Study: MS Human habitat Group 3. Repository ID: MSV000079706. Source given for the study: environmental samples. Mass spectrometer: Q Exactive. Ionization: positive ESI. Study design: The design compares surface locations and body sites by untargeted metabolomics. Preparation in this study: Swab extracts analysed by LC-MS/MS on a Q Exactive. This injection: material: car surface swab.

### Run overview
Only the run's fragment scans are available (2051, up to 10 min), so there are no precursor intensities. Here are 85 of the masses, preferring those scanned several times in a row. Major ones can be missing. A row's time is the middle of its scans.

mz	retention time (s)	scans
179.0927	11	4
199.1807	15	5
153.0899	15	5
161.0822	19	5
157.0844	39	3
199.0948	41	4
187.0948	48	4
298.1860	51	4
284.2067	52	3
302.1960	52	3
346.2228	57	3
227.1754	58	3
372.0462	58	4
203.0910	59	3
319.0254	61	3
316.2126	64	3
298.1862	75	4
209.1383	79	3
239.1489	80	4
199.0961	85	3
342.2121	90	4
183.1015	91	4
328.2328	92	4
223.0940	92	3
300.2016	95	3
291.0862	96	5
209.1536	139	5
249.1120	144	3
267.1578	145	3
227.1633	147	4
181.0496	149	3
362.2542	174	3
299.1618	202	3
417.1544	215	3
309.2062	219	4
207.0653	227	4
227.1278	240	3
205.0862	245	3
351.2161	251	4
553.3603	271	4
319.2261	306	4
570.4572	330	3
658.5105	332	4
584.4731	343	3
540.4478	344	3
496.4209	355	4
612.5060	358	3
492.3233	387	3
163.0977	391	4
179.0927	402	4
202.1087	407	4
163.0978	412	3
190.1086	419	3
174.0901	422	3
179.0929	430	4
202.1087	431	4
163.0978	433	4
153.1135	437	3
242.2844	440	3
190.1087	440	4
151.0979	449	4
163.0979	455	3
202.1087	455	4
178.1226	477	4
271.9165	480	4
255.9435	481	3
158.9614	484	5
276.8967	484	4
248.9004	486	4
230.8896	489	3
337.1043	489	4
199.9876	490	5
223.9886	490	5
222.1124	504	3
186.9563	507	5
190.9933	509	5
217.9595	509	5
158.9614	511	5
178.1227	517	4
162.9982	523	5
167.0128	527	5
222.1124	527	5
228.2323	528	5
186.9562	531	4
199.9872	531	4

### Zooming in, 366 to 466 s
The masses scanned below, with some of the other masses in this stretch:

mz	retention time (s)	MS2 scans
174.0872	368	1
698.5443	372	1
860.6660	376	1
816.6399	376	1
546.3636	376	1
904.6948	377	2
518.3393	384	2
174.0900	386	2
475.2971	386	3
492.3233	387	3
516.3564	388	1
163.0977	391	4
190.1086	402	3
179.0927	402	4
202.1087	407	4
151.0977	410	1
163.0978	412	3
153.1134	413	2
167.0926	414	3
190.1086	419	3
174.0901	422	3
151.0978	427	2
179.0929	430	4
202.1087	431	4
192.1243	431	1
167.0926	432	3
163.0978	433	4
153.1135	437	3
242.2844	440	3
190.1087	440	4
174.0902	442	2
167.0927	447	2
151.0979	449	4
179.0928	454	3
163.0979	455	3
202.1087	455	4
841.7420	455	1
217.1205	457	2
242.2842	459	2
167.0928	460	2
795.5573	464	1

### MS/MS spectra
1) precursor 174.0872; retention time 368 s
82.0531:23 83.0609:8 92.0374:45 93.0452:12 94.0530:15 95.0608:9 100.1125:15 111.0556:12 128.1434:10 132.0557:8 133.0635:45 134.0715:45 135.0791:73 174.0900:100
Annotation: Fragments with one fitting formula: 111.0556 C5H7N2O+, 95.0608 C5H7N2+, 83.0609 C4H7N2+.

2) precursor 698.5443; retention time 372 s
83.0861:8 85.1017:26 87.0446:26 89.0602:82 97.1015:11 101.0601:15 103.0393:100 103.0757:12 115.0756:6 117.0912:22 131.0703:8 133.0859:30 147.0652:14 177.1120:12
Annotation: Likely formula C36H72O11 ([M+NH4]+, ion C36H76NO11+). Confidence 0.99. Likely class: Carboxylic acids and derivatives.
Peak assignments:
83.0861 = C6H11+
85.1017 = C6H13+
87.0446 = C4H7O2+
89.0602 = C4H9O2+
97.1015 = C7H13+
101.0601 = C5H9O2+
103.0393 = C4H7O3+
103.0757 = C5H11O2+
115.0756 = C6H11O2+
117.0912 = C6H13O2+
131.0703 = C6H11O3+
147.0652 = C6H11O4+
Structure candidates for C36H72O11 [M+NH4]+, most likely first:
CCCCCCCCCCCCCCCCCCOCCOCCOCCOCCOCCOCCOCCOCCOCC(=O)O: 49%
other: 51%

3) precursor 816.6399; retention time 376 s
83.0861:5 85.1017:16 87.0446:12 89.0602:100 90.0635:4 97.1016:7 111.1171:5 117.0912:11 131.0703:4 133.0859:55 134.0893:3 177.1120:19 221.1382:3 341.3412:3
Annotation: Likely formula C42H86O13 ([M+NH4]+, ion C42H90NO13+). Confidence 0.97.
Peak assignments:
83.0861 = C6H11+
85.1017 = C6H13+
87.0446 = C4H7O2+
89.0602 = C4H9O2+
97.1016 = C7H13+
111.1171 = C8H15+
117.0912 = C6H13O2+
131.0703 = C6H11O3+

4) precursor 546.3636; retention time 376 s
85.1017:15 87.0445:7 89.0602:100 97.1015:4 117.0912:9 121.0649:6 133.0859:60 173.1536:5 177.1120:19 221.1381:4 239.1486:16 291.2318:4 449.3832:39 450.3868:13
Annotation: Likely formula C25H52O9S ([M+NH4]+, ion C25H56NO9S+). Confidence 0.91.
Peak assignments:
85.1017 = C6H13+
87.0445 = C4H7O2+
89.0602 = C4H9O2+
97.1015 = C7H13+
117.0912 = C6H13O2+
121.0649 = C8H9O+
173.1536 = C10H21O2+
221.1381 = C10H21O5+
239.1486 = C10H23O6+
291.2318 = C19H31O2+
449.3832 = C25H53O6+
Structure candidates for C25H52O9S [M+NH4]+, most likely first:
CCCCCCCCCCCCCCCOCCOCCOCCOCCOCCOS(=O)(=O)O: 47%
other: 53%

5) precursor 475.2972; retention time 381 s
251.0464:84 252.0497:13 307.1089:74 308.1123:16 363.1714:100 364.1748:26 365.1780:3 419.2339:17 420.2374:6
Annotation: Likely formula C28H43O4P ([M+H]+, ion C28H44O4P+). Confidence 0.90.
Peak assignments:
251.0464 = C12H12O4P+
307.1089 = C16H20O4P+
363.1714 = C20H28O4P+
419.2339 = C24H36O4P+

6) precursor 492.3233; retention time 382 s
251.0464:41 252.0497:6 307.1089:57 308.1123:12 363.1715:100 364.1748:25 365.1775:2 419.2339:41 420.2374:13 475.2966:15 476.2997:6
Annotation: Comes out with scan 5, and together they fit one molecule, C28H43O4P, as [M+H]+ there and [M+NH4]+ here. Tentatively bis(2,4-ditert-butylphenyl) hydrogen phosphate, CC(C)(C)c1ccc(OP(=O)(O)Oc2ccc(C(C)(C)C)cc2C(C)(C)C)c(C(C)(C)C)c1 (C28H43O4P, [M+NH4]+). Confidence 0.64.
Peak assignments:
251.0464 = C12H12O4P+
307.1089 = C16H20O4P+
363.1715 = C20H28O4P+
419.2339 = C24H36O4P+
475.2966 = C28H44O4P+
Structure candidates for C28H43O4P [M+NH4]+, most likely first:
bis(2,4-ditert-butylphenyl) hydrogen phosphate, CC(C)(C)c1ccc(OP(=O)(O)Oc2ccc(C(C)(C)C)cc2C(C)(C)C)c(C(C)(C)C)c1: 64%
bis(2,6-ditert-butylphenyl) hydrogen phosphate, CC(C)(C)c1cccc(C(C)(C)C)c1OP(=O)(O)Oc1c(C(C)(C)C)cccc1C(C)(C)C: 4%
bis(3,5-ditert-butylphenyl) hydrogen phosphate, CC(C)(C)c1cc(OP(=O)(O)Oc2cc(C(C)(C)C)cc(C(C)(C)C)c2)cc(C(C)(C)C)c1: 3%
other: 29%

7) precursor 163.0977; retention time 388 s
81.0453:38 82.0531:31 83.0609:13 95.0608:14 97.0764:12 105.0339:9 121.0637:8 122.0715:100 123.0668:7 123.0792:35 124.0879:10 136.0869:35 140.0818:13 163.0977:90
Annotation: Composition C8H11N4+; not identified further. Confidence 1.00.
Peak assignments:
81.0453 = C4H5N2+
83.0609 = C4H7N2+
95.0608 = C5H7N2+
97.0764 = C5H9N2+
122.0715 = C6H8N3+
123.0668 = C5H7N4+
123.0792 = C6H9N3+•
124.0879 = C6H10N3+
136.0869 = C7H10N3+
163.0977 = C8H11N4+ precursor

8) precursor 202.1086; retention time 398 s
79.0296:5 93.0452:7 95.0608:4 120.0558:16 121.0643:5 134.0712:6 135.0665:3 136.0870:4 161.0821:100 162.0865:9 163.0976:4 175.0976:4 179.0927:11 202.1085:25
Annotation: Composition C10H12N5+; not identified further. Confidence 0.99.
Peak assignments:
79.0296 = C4H3N2+
93.0452 = C5H5N2+
120.0558 = C6H6N3+
134.0712 = C7H8N3+
136.0870 = C7H10N3+
161.0821 = C8H9N4+
202.1085 = C10H12N5+ precursor

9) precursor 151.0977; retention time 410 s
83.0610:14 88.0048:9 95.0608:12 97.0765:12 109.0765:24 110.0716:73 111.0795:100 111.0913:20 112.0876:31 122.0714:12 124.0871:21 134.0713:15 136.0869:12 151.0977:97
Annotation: Composition C7H11N4+; not identified further. Confidence 0.99.
Peak assignments:
83.0610 = C4H7N2+
95.0608 = C5H7N2+
97.0765 = C5H9N2+
109.0765 = C6H9N2+
110.0716 = C5H8N3+
111.0913 = C6H11N2+
112.0876 = C5H10N3+
122.0714 = C6H8N3+
124.0871 = C6H10N3+
134.0713 = C7H8N3+
151.0977 = C7H11N4+ precursor

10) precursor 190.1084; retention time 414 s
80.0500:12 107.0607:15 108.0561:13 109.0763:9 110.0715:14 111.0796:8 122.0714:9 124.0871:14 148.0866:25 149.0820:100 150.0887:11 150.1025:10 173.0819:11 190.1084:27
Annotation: Composition C9H12N5+; not identified further. Confidence 0.97.
Peak assignments:
80.0500 = C5H6N+
107.0607 = C6H7N2+
108.0561 = C5H6N3+
109.0763 = C6H9N2+
110.0715 = C5H8N3+
122.0714 = C6H8N3+
124.0871 = C6H10N3+
148.0866 = C8H10N3+
149.0820 = C7H9N4+
150.1025 = C8H12N3+
173.0819 = C9H9N4+
190.1084 = C9H12N5+ precursor

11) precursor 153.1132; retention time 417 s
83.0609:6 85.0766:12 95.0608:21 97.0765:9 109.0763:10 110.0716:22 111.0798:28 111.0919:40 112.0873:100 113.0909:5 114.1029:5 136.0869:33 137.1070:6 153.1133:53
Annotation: Composition C7H13N4+; not identified further. Confidence 1.00.
Peak assignments:
83.0609 = C4H7N2+
85.0766 = C4H9N2+
95.0608 = C5H7N2+
97.0765 = C5H9N2+
109.0763 = C6H9N2+
110.0716 = C5H8N3+
111.0919 = C6H11N2+
112.0873 = C5H10N3+
114.1029 = C5H12N3+
136.0869 = C7H10N3+
153.1133 = C7H13N4+ precursor

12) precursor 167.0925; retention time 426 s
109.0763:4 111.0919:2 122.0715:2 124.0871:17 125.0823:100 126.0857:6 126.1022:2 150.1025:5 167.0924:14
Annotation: Composition C7H11N4O+; not identified further. Confidence 0.98.
Peak assignments:
109.0763 = C6H9N2+
124.0871 = C6H10N3+
125.0823 = C5H9N4+
167.0924 = C7H11N4O+ precursor

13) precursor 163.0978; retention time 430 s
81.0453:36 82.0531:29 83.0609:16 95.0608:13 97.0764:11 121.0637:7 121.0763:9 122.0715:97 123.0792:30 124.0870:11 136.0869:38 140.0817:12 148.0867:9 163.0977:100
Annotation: Composition C8H11N4+; not identified further. Confidence 1.00.
Peak assignments:
81.0453 = C4H5N2+
83.0609 = C4H7N2+
95.0608 = C5H7N2+
97.0764 = C5H9N2+
121.0763 = C7H9N2+
122.0715 = C6H8N3+
123.0792 = C6H9N3+•
124.0870 = C6H10N3+
136.0869 = C7H10N3+
163.0977 = C8H11N4+ precursor

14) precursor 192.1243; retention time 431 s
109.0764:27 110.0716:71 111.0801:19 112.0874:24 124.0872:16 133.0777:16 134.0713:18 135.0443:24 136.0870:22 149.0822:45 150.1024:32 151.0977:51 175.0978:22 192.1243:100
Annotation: Composition C9H14N5+; not identified further. Confidence 0.96.
Peak assignments:
109.0764 = C6H9N2+
110.0716 = C5H8N3+
112.0874 = C5H10N3+
124.0872 = C6H10N3+
134.0713 = C7H8N3+
136.0870 = C7H10N3+
149.0822 = C7H9N4+
150.1024 = C8H12N3+
151.0977 = C7H11N4+
175.0978 = C9H11N4+
192.1243 = C9H14N5+ precursor

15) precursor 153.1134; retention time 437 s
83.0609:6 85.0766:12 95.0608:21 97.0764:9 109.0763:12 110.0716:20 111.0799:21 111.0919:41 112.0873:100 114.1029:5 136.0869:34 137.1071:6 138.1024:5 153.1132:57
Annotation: Composition C7H13N4+; not identified further. Confidence 1.00.
Peak assignments:
83.0609 = C4H7N2+
85.0766 = C4H9N2+
95.0608 = C5H7N2+
97.0764 = C5H9N2+
109.0763 = C6H9N2+
110.0716 = C5H8N3+
111.0919 = C6H11N2+
112.0873 = C5H10N3+
114.1029 = C5H12N3+
136.0869 = C7H10N3+
153.1132 = C7H13N4+ precursor

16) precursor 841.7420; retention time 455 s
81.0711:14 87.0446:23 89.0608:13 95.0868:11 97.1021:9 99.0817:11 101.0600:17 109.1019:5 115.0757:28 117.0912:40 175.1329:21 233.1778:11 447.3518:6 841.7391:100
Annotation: Fragments with one fitting formula: 115.0757 C6H11O2+, 109.1019 C8H13+, 101.0600 C5H9O2+, 97.1021 C7H13+, 87.0446 C4H7O2+.

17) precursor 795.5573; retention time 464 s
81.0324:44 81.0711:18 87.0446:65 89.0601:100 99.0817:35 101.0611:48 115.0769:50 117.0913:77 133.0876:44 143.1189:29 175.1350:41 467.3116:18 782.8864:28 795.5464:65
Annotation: Fragments with one fitting formula: 143.1189 C7H15N2O+, 117.0913 C6H13O2+, 89.0601 C4H9O2+, 87.0446 C4H7O2+. Often a marker: 89.0601 (polyethylene glycol unit); isomers are possible.

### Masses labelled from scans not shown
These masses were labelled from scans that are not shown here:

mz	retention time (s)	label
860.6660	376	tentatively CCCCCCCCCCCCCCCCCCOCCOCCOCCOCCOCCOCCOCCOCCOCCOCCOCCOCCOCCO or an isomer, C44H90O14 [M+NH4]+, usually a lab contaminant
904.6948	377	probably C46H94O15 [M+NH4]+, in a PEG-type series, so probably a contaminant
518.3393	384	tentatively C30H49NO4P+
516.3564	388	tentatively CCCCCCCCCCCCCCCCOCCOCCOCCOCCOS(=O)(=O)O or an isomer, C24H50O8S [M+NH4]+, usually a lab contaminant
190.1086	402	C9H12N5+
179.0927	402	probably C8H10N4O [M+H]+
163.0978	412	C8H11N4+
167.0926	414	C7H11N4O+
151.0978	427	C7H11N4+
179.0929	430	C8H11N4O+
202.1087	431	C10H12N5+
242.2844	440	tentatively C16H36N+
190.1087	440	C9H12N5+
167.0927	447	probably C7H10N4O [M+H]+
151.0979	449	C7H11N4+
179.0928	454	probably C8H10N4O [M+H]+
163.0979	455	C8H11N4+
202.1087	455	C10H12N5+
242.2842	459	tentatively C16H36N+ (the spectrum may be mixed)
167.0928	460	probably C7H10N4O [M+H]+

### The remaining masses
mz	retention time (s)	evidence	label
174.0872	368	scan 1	not assigned
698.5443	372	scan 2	probably C36H72O11 [M+NH4]+
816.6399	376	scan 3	probably C42H86O13 [M+NH4]+, in a PEG-type series, so probably a contaminant
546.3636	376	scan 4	probably C25H52O9S [M+NH4]+
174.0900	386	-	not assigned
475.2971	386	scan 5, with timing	probably [M+H]+ of the molecule that gives 492.3233 (C28H43O4P), usually a lab contaminant
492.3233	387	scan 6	tentatively bis(2,4-ditert-butylphenyl) hydrogen phosphate, C28H43O4P [M+NH4]+, usually a lab contaminant
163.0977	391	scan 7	C8H11N4+
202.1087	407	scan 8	C10H12N5+
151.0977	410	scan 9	C7H11N4+
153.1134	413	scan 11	C7H13N4+
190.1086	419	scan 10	C9H12N5+
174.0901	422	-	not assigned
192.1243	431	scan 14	C9H14N5+
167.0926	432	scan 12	C7H11N4O+
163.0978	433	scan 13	C8H11N4+
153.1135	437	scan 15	C7H13N4+
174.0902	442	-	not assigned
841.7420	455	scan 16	not assigned
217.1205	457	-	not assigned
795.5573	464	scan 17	not assigned

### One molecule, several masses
- At 387 s, 2 masses probably come from one molecule, tentatively bis(2,4-ditert-butylphenyl) hydrogen phosphate (C28H43O4P), usually a lab contaminant: 492.3233 [M+NH4]+ and 475.2971 [M+H]+.